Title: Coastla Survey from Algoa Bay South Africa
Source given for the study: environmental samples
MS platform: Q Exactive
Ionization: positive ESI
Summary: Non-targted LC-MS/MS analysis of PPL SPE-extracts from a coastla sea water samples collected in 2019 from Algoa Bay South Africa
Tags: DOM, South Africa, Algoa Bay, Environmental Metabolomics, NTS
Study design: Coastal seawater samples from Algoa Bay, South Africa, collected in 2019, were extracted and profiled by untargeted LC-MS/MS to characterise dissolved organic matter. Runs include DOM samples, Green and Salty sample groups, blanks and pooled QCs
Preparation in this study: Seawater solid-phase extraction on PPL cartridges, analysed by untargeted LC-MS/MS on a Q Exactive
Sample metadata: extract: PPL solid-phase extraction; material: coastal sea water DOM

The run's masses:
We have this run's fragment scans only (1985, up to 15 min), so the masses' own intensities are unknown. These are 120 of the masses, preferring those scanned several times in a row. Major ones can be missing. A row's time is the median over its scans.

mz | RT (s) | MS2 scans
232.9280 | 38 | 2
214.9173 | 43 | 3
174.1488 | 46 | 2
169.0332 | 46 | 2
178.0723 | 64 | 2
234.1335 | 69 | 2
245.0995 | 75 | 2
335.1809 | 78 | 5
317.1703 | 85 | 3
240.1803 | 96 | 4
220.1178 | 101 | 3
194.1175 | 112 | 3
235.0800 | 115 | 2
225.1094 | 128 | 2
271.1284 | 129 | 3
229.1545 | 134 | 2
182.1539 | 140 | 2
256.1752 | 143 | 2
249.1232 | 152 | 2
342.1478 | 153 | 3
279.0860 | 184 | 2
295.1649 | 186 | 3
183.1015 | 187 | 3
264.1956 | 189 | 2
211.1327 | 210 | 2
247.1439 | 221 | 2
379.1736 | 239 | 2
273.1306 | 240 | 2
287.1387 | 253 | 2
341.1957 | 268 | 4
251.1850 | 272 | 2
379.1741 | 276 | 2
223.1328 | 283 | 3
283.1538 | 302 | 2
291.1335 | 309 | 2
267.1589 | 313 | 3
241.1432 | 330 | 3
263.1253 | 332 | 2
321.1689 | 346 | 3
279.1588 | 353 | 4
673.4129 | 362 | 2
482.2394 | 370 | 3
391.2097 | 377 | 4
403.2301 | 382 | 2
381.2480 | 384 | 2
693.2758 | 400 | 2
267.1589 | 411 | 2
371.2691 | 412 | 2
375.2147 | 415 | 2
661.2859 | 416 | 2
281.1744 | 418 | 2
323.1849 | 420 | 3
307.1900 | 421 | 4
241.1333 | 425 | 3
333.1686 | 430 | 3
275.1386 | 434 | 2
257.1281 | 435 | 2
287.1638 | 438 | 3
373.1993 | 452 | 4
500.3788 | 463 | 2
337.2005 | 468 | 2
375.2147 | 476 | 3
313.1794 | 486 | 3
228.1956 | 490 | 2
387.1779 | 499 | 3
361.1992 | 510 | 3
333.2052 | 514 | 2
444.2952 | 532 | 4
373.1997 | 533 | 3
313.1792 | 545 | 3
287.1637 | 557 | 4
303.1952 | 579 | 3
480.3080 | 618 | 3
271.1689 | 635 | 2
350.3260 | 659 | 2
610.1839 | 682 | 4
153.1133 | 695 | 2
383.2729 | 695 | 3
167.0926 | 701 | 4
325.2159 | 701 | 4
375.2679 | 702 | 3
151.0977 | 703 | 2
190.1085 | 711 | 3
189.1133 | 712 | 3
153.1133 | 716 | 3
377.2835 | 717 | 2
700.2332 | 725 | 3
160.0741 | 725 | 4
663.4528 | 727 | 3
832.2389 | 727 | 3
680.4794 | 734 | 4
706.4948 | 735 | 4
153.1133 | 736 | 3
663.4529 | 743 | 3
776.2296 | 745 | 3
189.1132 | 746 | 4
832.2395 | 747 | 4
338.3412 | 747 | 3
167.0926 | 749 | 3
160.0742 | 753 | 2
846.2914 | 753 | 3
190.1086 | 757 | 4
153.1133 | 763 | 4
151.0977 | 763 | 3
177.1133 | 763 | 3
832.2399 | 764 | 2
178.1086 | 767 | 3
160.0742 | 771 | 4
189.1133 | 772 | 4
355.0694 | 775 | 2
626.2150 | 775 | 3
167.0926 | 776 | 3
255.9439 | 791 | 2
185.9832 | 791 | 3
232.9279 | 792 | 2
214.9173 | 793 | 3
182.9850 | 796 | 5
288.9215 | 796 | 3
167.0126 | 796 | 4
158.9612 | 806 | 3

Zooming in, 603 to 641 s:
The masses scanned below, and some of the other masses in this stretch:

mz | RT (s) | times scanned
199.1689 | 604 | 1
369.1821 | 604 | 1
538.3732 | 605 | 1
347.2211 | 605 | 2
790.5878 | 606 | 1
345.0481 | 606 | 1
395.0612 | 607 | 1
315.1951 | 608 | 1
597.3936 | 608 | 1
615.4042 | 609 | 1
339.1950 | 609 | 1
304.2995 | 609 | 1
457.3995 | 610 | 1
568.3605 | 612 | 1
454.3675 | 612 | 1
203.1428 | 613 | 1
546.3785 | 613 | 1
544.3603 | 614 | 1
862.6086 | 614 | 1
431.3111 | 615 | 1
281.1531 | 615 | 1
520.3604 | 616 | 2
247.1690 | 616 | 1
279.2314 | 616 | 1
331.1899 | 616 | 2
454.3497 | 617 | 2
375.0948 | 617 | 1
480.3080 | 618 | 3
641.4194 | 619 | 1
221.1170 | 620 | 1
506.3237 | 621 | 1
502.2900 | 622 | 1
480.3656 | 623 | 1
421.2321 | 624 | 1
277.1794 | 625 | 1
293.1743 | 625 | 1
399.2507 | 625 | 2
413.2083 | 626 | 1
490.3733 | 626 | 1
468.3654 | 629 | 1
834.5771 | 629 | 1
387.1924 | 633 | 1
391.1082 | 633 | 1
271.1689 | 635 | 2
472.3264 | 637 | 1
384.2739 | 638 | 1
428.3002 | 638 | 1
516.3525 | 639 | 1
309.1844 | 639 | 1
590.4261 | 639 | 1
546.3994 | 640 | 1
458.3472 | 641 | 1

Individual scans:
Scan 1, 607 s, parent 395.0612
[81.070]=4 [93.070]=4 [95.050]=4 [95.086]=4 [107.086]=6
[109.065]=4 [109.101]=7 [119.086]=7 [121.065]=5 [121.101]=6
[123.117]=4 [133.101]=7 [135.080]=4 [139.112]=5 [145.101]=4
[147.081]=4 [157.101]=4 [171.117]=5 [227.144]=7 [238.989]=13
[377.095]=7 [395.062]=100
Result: By mass alone: 171.117 C13H15+, 157.101 C12H13+, 145.101 C11H13+, 139.112 C9H15O+, 135.080 C9H11O+, 133.101 C10H13+, 123.117 C9H15+, 121.101 C9H13+, 121.065 C8H9O+, 119.086 C9H11+, 109.101 C8H13+, 109.065 C7H9O+, 107.086 C8H11+, 95.086 C7H11+, 95.050 C6H7O+, 93.070 C7H9+, 81.070 C6H9+.

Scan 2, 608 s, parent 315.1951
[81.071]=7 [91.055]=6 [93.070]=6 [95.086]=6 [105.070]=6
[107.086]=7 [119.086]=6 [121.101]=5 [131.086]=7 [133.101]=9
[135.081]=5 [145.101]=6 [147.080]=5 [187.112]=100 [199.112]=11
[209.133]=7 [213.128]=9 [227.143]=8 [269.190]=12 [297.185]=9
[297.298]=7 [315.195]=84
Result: Tentative: 1,4a-dimethyl-9-oxo-7-propan-2-yl-3,4,10,10a-tetrahydro-2H-phenanthrene-1-carboxylic acid (C20H26O3, [M+H]+), c1c(C(C)C)ccc2c1C(=O)CC1C(C)(C(=O)O)CCCC21C, or a close isomer. (Lipids and lipid-like molecules / Prenol lipids).
Peak formulas, by exact mass: m/z 81.071 C6H9+ | m/z 107.086 C8H11+ | m/z 131.086 C10H11+ | m/z 133.101 C10H13+ | m/z 147.080 C10H11O+ | m/z 187.112 C13H15O+ | m/z 199.112 C14H15O+ | m/z 209.133 C16H17+ | m/z 213.128 C15H17O+ | m/z 227.143 C16H19O+ | m/z 269.190 C19H25O+ | m/z 315.195 C20H27O3+ (precursor)

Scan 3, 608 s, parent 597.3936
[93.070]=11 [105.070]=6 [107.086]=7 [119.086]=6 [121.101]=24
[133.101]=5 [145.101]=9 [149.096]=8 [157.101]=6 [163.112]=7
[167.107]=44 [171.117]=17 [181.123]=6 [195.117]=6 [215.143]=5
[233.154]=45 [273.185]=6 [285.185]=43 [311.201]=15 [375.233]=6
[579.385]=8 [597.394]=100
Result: Ion formula probably C40H53O4+. Confidence 0.77.
Peak formulas, by exact mass: m/z 93.070 C7H9+ | m/z 105.070 C8H9+ | m/z 107.086 C8H11+ | m/z 119.086 C9H11+ | m/z 121.101 C9H13+ | m/z 133.101 C10H13+ | m/z 145.101 C11H13+ | m/z 149.096 C10H13O+ | m/z 157.101 C12H13+ | m/z 163.112 C11H15O+ | m/z 167.107 C10H15O2+ | m/z 171.117 C13H15+ | m/z 181.123 C11H17O2+ | m/z 195.117 C15H15+ | m/z 215.143 C15H19O+ | m/z 233.154 C15H21O2+ | m/z 273.185 C18H25O2+ | m/z 285.185 C19H25O2+ | m/z 311.201 C21H27O2+ | m/z 375.233 C26H31O2+ | m/z 579.385 C40H51O3+ | m/z 597.394 C40H53O4+ (precursor)

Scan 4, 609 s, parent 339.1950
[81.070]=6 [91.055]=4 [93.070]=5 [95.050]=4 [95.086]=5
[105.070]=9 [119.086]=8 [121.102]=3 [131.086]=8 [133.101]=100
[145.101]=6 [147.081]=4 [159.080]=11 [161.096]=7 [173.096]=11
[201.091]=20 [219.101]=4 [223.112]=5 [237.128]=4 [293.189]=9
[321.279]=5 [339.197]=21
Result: Composition C22H27O3+; not identified further. Confidence 1.00.
Peak formulas, by exact mass: m/z 81.070 C6H9+ | m/z 93.070 C7H9+ | m/z 95.050 C6H7O+ | m/z 95.086 C7H11+ | m/z 105.070 C8H9+ | m/z 119.086 C9H11+ | m/z 131.086 C10H11+ | m/z 133.101 C10H13+ | m/z 145.101 C11H13+ | m/z 147.081 C10H11O+ | m/z 159.080 C11H11O+ | m/z 161.096 C11H13O+ | m/z 173.096 C12H13O+ | m/z 201.091 C13H13O2+ | m/z 223.112 C16H15O+ | m/z 339.197 C22H27O3+ (precursor)

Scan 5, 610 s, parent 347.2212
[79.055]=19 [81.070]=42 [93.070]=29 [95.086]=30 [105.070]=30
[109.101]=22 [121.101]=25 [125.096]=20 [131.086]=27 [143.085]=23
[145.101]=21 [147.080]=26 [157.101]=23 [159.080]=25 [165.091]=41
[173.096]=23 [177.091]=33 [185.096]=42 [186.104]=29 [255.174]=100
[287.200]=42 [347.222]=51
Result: Composition C21H31O4+; not identified further. Confidence 1.00.
Peak formulas, by exact mass: m/z 79.055 C6H7+ | m/z 81.070 C6H9+ | m/z 93.070 C7H9+ | m/z 95.086 C7H11+ | m/z 105.070 C8H9+ | m/z 109.101 C8H13+ | m/z 121.101 C9H13+ | m/z 125.096 C8H13O+ | m/z 131.086 C10H11+ | m/z 143.085 C11H11+ | m/z 145.101 C11H13+ | m/z 147.080 C10H11O+ | m/z 157.101 C12H13+ | m/z 159.080 C11H11O+ | m/z 165.091 C10H13O2+ | m/z 173.096 C12H13O+ | m/z 177.091 C11H13O2+ | m/z 185.096 C13H13O+ | m/z 186.104 C13H14O+• | m/z 255.174 C18H23O+ | m/z 287.200 C19H27O2+ | m/z 347.222 C21H31O4+ (precursor)

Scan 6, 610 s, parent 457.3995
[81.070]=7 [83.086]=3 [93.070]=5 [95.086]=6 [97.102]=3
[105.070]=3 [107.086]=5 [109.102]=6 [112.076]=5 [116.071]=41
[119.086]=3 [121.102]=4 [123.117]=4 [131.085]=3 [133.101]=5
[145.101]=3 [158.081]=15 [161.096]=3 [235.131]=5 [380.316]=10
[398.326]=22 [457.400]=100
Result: Ion formula probably C26H53N2O4+. Confidence 0.82.
Peak formulas, by exact mass: m/z 81.070 C6H9+ | m/z 83.086 C6H11+ | m/z 93.070 C7H9+ | m/z 95.086 C7H11+ | m/z 97.102 C7H13+ | m/z 105.070 C8H9+ | m/z 107.086 C8H11+ | m/z 109.102 C8H13+ | m/z 112.076 C6H10NO+ | m/z 116.071 C5H10NO2+ | m/z 119.086 C9H11+ | m/z 121.102 C9H13+ | m/z 123.117 C9H15+ | m/z 131.085 C10H11+ | m/z 133.101 C10H13+ | m/z 145.101 C11H13+ | m/z 158.081 C7H12NO3+ | m/z 161.096 C11H13O+ | m/z 380.316 C23H42NO3+ | m/z 398.326 C23H44NO4+ | m/z 457.400 C26H53N2O4+ (precursor)

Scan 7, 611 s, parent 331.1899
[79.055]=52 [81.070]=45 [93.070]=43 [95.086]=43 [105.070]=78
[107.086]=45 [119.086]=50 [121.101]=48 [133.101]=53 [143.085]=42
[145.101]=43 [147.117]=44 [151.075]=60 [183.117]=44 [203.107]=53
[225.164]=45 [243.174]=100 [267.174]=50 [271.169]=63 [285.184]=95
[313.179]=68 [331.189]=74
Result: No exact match. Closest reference: Aldosterone, CC12CCC(=O)C=C1CCC1C2C(O)CC2(C=O)C(C(=O)CO)CCC12 ([M+H-H2O]+ 343.1904), shifted by -12.0000 (-C). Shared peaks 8, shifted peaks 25. Ion formula C20H27O4+. Treat the relationship as a lead only.
Peak formulas, by exact mass: m/z 79.055 C6H7+ | m/z 81.070 C6H9+ | m/z 93.070 C7H9+ | m/z 95.086 C7H11+ | m/z 105.070 C8H9+ | m/z 107.086 C8H11+ | m/z 119.086 C9H11+ | m/z 121.101 C9H13+ | m/z 133.101 C10H13+ | m/z 143.085 C11H11+ | m/z 145.101 C11H13+ | m/z 183.117 C14H15+ | m/z 225.164 C17H21+ | m/z 243.174 C17H23O+ | m/z 267.174 C19H23O+ | m/z 271.169 C18H23O2+ | m/z 285.184 C19H25O2+ | m/z 331.189 C20H27O4+ (precursor)

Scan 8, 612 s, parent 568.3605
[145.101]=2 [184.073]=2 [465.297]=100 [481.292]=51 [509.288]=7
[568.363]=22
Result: Ion formula probably C32H51NNaO6+. Another ion of the same compound would help confirm this. Confidence 0.85.
Peak formulas, by exact mass: m/z 465.297 C28H42NaO4+ | m/z 481.292 C28H42NaO5+ | m/z 509.288 C29H42NaO6+ | m/z 568.363 C32H51NNaO6+ (precursor)

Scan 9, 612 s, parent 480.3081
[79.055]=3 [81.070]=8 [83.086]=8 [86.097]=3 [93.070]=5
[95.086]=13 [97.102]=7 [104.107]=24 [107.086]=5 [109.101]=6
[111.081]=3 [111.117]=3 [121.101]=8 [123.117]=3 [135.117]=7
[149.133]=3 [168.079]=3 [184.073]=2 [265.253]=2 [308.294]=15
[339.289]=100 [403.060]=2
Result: LPE 18:1, C23H46NO7P, [M+H]+; lysophosphatidylethanolamine by its class-specific fragments.
Peak formulas, by exact mass: m/z 81.070 C6H9+ | m/z 83.086 C6H11+ | m/z 93.070 C7H9+ | m/z 95.086 C7H11+ | m/z 97.102 C7H13+ | m/z 107.086 C8H11+ | m/z 109.101 C8H13+ | m/z 121.101 C9H13+ | m/z 135.117 C10H15+ | m/z 308.294 C20H38NO+ | m/z 339.289 C21H39O3+

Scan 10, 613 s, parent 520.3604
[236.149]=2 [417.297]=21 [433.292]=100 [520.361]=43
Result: Tentative formulas, best first: C28H51NNaO6+ 0.18.

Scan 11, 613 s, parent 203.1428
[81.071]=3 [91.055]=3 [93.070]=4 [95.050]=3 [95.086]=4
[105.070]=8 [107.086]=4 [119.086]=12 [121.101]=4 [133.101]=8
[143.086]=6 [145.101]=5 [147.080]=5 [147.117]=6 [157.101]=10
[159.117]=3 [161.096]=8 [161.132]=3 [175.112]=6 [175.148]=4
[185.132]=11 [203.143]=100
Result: Level 3: related to the [M+H-H2O]+ ion of 3-(2-methylpropyl)-3a,4,5,6-tetrahydro-2-benzofuran-1(3h)-one, CC(C)CC1OC(=O)C2=CCCCC21, with +C2H2 (+26.0157 Da). 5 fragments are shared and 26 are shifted. Ion formula C14H19O+. Probably C2H2 more (two carbons and a double bond); the site is not known. The link is tentative.
Peak formulas, by exact mass: m/z 81.071 C6H9+ | m/z 91.055 C7H7+ | m/z 93.070 C7H9+ | m/z 95.050 C6H7O+ | m/z 95.086 C7H11+ | m/z 105.070 C8H9+ | m/z 107.086 C8H11+ | m/z 119.086 C9H11+ | m/z 121.101 C9H13+ | m/z 133.101 C10H13+ | m/z 143.086 C11H11+ | m/z 145.101 C11H13+ | m/z 147.080 C10H11O+ | m/z 147.117 C11H15+ | m/z 157.101 C12H13+ | m/z 159.117 C12H15+ | m/z 161.096 C11H13O+ | m/z 161.132 C12H17+ | m/z 175.112 C12H15O+ | m/z 175.148 C13H19+ | m/z 185.132 C14H17+ | m/z 203.143 C14H19O+ (precursor)

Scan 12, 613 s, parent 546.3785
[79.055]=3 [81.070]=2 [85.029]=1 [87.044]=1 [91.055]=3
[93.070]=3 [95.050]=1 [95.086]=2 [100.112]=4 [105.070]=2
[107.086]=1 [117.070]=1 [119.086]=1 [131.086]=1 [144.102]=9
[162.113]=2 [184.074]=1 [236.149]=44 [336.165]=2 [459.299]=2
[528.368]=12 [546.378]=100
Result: LDGTS 22:6, C32H51NO6, [M+H]+; lyso-DGTS or lyso-DGTA betaine lipid by its class-specific fragments.
Peak formulas, by exact mass: m/z 79.055 C6H7+ | m/z 91.055 C7H7+ | m/z 93.070 C7H9+ | m/z 95.086 C7H11+ | m/z 100.112 C6H14N+ | m/z 144.102 C7H14NO2+ | m/z 236.149 C10H22NO5+ | m/z 528.368 C32H50NO5+ | m/z 546.378 C32H52NO6+ (precursor)

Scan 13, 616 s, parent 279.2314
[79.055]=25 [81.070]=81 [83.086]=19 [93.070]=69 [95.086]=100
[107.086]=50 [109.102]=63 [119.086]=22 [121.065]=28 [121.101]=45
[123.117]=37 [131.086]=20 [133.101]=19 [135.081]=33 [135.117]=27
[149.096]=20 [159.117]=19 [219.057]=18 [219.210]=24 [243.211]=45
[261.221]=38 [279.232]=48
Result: Composition C18H31O2+; not identified further. Confidence 1.00.
Peak formulas, by exact mass: m/z 79.055 C6H7+ | m/z 81.070 C6H9+ | m/z 83.086 C6H11+ | m/z 93.070 C7H9+ | m/z 95.086 C7H11+ | m/z 107.086 C8H11+ | m/z 109.102 C8H13+ | m/z 119.086 C9H11+ | m/z 121.065 C8H9O+ | m/z 121.101 C9H13+ | m/z 123.117 C9H15+ | m/z 131.086 C10H11+ | m/z 133.101 C10H13+ | m/z 135.081 C9H11O+ | m/z 135.117 C10H15+ | m/z 149.096 C10H13O+ | m/z 219.210 C16H27+ | m/z 243.211 C18H27+ | m/z 261.221 C18H29O+ | m/z 279.232 C18H31O2+ (precursor)

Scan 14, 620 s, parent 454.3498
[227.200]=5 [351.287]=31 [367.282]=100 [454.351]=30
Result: Tentative formulas, best first: C24H49NNaO5+ 0.09.

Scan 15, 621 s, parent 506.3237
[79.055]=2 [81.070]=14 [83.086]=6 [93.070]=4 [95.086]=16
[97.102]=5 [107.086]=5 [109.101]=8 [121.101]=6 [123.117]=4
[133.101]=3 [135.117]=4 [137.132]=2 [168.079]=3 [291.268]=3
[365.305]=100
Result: [M+H]+ of LPE 20:2, C25H48NO7P (rule-based lipid annotation).
Peak formulas, by exact mass: m/z 81.070 C6H9+ | m/z 83.086 C6H11+ | m/z 93.070 C7H9+ | m/z 95.086 C7H11+ | m/z 97.102 C7H13+ | m/z 107.086 C8H11+ | m/z 109.101 C8H13+ | m/z 121.101 C9H13+ | m/z 365.305 C23H41O3+

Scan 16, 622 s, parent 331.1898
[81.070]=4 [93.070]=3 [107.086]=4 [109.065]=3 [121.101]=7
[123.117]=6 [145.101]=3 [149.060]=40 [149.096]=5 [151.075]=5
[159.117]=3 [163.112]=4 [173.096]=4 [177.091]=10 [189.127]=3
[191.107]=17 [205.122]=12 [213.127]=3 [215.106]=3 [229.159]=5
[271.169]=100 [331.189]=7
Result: Composition C20H27O4+; not identified further. Confidence 1.00.
Peak formulas, by exact mass: m/z 81.070 C6H9+ | m/z 121.101 C9H13+ | m/z 123.117 C9H15+ | m/z 149.060 C9H9O2+ | m/z 149.096 C10H13O+ | m/z 151.075 C9H11O2+ | m/z 177.091 C11H13O2+ | m/z 191.107 C12H15O2+ | m/z 205.122 C13H17O2+ | m/z 229.159 C16H21O+ | m/z 271.169 C18H23O2+ | m/z 331.189 C20H27O4+ (precursor)

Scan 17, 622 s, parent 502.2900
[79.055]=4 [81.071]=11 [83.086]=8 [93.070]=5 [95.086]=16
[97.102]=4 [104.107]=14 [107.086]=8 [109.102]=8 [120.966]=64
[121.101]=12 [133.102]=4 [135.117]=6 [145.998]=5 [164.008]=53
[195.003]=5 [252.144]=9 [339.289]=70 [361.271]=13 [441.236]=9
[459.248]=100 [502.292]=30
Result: Comes out with scan 9, and together they fit one molecule, C23H46NO7P, as [M+H]+ there and [M+Na]+ here. The ion is then C23H46NNaO7P+.
Peak formulas, by exact mass: m/z 79.055 C6H7+ | m/z 81.071 C6H9+ | m/z 83.086 C6H11+ | m/z 93.070 C7H9+ | m/z 95.086 C7H11+ | m/z 97.102 C7H13+ | m/z 104.107 C5H14NO+ | m/z 107.086 C8H11+ | m/z 109.102 C8H13+ | m/z 121.101 C9H13+ | m/z 133.102 C10H13+ | m/z 135.117 C10H15+ | m/z 145.998 C2H6NNaO3P+ | m/z 164.008 C2H8NNaO4P+ | m/z 195.003 C3H9NaO6P+ | m/z 339.289 C21H39O3+ | m/z 361.271 C21H38NaO3+ | m/z 459.248 C21H41NaO7P+ | m/z 502.292 C23H46NNaO7P+ (precursor)

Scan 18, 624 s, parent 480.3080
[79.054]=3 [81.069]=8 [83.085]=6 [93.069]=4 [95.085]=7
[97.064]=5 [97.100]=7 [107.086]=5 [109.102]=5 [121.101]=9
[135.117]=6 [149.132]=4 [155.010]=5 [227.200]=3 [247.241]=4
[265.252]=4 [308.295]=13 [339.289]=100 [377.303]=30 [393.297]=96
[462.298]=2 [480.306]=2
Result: lysophosphatidylethanolamine; LPE 18:1; C23H46NO7P; [M+H]+. The chain is known only by its carbons and double bonds.
Peak formulas, by exact mass: m/z 81.069 C6H9+ | m/z 83.085 C6H11+ | m/z 93.069 C7H9+ | m/z 95.085 C7H11+ | m/z 97.064 C6H9O+ | m/z 97.100 C7H13+ | m/z 107.086 C8H11+ | m/z 109.102 C8H13+ | m/z 121.101 C9H13+ | m/z 135.117 C10H15+ | m/z 155.010 C3H8O5P+ | m/z 265.252 C18H33O+ | m/z 308.295 C20H38NO+ | m/z 339.289 C21H39O3+ | m/z 480.306 C23H47NO7P+ (precursor)

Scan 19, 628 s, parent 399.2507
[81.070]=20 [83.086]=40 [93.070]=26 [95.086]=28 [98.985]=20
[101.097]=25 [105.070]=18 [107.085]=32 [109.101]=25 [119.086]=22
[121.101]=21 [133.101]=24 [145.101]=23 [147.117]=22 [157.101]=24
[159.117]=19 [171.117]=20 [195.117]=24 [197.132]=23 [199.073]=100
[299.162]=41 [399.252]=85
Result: Ion formula probably C23H36NaO4+. Confidence 0.60.
Peak formulas, by exact mass: m/z 81.070 C6H9+ | m/z 83.086 C6H11+ | m/z 93.070 C7H9+ | m/z 95.086 C7H11+ | m/z 101.097 C6H13O+ | m/z 105.070 C8H9+ | m/z 107.085 C8H11+ | m/z 109.101 C8H13+ | m/z 119.086 C9H11+ | m/z 121.101 C9H13+ | m/z 133.101 C10H13+ | m/z 145.101 C11H13+ | m/z 147.117 C11H15+ | m/z 157.101 C12H13+ | m/z 159.117 C12H15+ | m/z 171.117 C13H15+ | m/z 195.117 C15H15+ | m/z 197.132 C15H17+ | m/z 199.073 C11H12NaO2+ | m/z 299.162 C17H24NaO3+ | m/z 399.252 C23H36NaO4+ (precursor)

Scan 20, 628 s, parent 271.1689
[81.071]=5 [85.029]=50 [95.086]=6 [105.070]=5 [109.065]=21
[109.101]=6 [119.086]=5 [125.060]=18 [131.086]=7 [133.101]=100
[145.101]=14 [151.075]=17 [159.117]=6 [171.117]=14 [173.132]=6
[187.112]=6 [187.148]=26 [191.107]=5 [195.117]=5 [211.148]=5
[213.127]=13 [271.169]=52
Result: Composition C18H23O2+; not identified further. Confidence 1.00.
Peak formulas, by exact mass: m/z 81.071 C6H9+ | m/z 85.029 C4H5O2+ | m/z 95.086 C7H11+ | m/z 105.070 C8H9+ | m/z 109.065 C7H9O+ | m/z 109.101 C8H13+ | m/z 119.086 C9H11+ | m/z 125.060 C7H9O2+ | m/z 131.086 C10H11+ | m/z 133.101 C10H13+ | m/z 145.101 C11H13+ | m/z 151.075 C9H11O2+ | m/z 159.117 C12H15+ | m/z 171.117 C13H15+ | m/z 173.132 C13H17+ | m/z 187.112 C13H15O+ | m/z 187.148 C14H19+ | m/z 191.107 C12H15O2+ | m/z 195.117 C15H15+ | m/z 211.148 C16H19+ | m/z 213.127 C15H17O+ | m/z 271.169 C18H23O2+ (precursor)

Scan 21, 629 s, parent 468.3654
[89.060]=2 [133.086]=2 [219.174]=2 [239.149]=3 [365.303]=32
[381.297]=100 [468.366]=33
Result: Tentative formulas, best first: C25H51NNaO5+ 0.10.

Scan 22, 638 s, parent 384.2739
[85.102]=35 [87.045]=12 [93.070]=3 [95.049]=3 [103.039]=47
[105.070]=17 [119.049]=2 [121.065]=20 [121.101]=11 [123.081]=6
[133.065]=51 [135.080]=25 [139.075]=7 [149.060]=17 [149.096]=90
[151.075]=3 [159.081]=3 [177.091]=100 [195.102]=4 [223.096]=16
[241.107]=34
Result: Likely formula C21H34O5 ([M+NH4]+, ion C21H38NO5+). Confidence 0.90.
Peak formulas, by exact mass: m/z 85.102 C6H13+ | m/z 87.045 C4H7O2+ | m/z 103.039 C4H7O3+ | m/z 105.070 C8H9+ | m/z 121.065 C8H9O+ | m/z 121.101 C9H13+ | m/z 123.081 C8H11O+ | m/z 133.065 C9H9O+ | m/z 135.080 C9H11O+ | m/z 139.075 C8H11O2+ | m/z 149.060 C9H9O2+ | m/z 149.096 C10H13O+ | m/z 177.091 C11H13O2+ | m/z 241.107 C12H17O5+

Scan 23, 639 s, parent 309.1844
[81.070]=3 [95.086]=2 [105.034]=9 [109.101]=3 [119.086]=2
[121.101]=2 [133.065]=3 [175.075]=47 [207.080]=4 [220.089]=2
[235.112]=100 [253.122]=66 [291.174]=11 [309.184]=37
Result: Likely formula C21H24O2 ([M+H]+, ion C21H25O2+). Confidence 0.86.
Peak formulas, by exact mass: m/z 105.034 C7H5O+ | m/z 175.075 C11H11O2+ | m/z 207.080 C15H11O+ | m/z 235.112 C17H15O+ | m/z 253.122 C17H17O2+ | m/z 291.174 C21H23O+ | m/z 309.184 C21H25O2+ (precursor)

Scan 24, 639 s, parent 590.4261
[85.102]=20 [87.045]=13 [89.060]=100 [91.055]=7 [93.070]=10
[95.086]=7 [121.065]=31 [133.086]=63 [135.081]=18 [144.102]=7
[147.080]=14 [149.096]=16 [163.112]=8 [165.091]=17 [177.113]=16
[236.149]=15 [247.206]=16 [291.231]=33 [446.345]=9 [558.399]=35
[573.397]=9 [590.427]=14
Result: Composition C31H60NO9+; not identified further. Confidence 1.00. Class: Phenol ethers.
Peak formulas, by exact mass: m/z 85.102 C6H13+ | m/z 87.045 C4H7O2+ | m/z 91.055 C7H7+ | m/z 93.070 C7H9+ | m/z 95.086 C7H11+ | m/z 121.065 C8H9O+ | m/z 135.081 C9H11O+ | m/z 147.080 C10H11O+ | m/z 149.096 C10H13O+ | m/z 163.112 C11H15O+ | m/z 165.091 C10H13O2+ | m/z 236.149 C10H22NO5+ | m/z 247.206 C17H27O+ | m/z 558.399 C30H56NO8+ | m/z 590.427 C31H60NO9+ (precursor)

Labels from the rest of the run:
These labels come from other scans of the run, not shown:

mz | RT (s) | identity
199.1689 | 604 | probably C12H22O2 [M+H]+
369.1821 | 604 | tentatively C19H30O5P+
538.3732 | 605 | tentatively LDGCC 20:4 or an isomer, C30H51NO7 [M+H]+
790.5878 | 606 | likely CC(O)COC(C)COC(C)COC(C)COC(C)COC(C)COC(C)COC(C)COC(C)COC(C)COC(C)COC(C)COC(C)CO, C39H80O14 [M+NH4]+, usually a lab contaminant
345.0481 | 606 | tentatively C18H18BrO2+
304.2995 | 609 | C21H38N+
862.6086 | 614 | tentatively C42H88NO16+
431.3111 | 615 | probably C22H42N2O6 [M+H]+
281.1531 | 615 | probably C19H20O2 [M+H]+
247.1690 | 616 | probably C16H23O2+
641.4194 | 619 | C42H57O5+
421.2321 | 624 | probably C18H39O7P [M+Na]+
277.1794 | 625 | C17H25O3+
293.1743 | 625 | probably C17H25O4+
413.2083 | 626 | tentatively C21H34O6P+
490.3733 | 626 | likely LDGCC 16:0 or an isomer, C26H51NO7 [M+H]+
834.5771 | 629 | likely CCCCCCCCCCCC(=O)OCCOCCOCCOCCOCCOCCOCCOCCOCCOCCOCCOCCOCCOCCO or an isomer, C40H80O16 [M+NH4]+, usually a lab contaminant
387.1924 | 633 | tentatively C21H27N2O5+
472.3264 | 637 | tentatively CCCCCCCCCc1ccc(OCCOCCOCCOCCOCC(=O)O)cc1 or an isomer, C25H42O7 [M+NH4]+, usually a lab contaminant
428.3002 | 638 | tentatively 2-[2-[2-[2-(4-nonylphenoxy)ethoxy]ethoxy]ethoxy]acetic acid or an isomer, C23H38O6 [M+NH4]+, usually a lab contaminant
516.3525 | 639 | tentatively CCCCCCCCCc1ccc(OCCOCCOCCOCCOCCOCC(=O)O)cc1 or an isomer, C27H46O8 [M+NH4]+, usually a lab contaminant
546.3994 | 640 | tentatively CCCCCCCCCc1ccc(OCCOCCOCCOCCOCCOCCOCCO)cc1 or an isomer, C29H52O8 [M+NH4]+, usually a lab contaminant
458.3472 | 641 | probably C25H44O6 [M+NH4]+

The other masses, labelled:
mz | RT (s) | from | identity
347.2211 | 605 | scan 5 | C21H31O4+
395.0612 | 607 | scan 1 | unassigned
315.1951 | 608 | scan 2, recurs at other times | tentatively 1,4a-dimethyl-9-oxo-7-propan-2-yl-3,4,10,10a-tetrahydro-2H-phenanthrene-1-carboxylic acid or an isomer, C20H26O3 [M+H]+ (perhaps background, or a peak's tail)
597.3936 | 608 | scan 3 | tentatively C40H53O4+
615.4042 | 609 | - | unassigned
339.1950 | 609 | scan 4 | C22H27O3+
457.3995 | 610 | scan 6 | tentatively C26H53N2O4+
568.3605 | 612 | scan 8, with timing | probably [M+Na]+ of the molecule that gives 546.3785 (LDGTS 22:6)
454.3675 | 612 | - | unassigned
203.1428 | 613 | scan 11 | C14H19O+
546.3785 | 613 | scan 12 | LDGTS 22:6, C32H51NO6 [M+H]+
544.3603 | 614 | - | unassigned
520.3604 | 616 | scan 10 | unassigned
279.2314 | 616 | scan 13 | C18H31O2+
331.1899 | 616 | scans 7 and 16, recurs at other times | C20H27O4+ (perhaps background, or a peak's tail)
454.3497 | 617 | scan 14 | unassigned
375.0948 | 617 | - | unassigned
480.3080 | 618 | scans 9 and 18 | LPE 18:1, C23H46NO7P [M+H]+
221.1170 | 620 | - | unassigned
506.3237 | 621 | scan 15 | LPE 20:2, C25H48NO7P [M+H]+
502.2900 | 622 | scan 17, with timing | probably [M+Na]+ of the molecule that gives 480.3080 (LPE 18:1)
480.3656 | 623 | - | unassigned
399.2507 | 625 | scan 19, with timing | tentatively C23H36NaO4+, though it may just be [M+H]+ of the molecule that gives 421.2321 (C18H39O7P)
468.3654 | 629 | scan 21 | unassigned
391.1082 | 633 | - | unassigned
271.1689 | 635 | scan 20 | C18H23O2+
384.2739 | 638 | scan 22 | probably C21H34O5 [M+NH4]+
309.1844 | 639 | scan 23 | probably C21H24O2 [M+H]+
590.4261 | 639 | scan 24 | C31H60NO9+

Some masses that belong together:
- At 613 s, 2 masses probably come from one molecule, LDGTS 22:6 (C32H51NO6): 546.3785 [M+H]+ and 568.3605 [M+Na]+.
- At 618 s, 2 masses probably come from one molecule, LPE 18:1 (C23H46NO7P): 480.3080 [M+H]+ and 502.2900 [M+Na]+.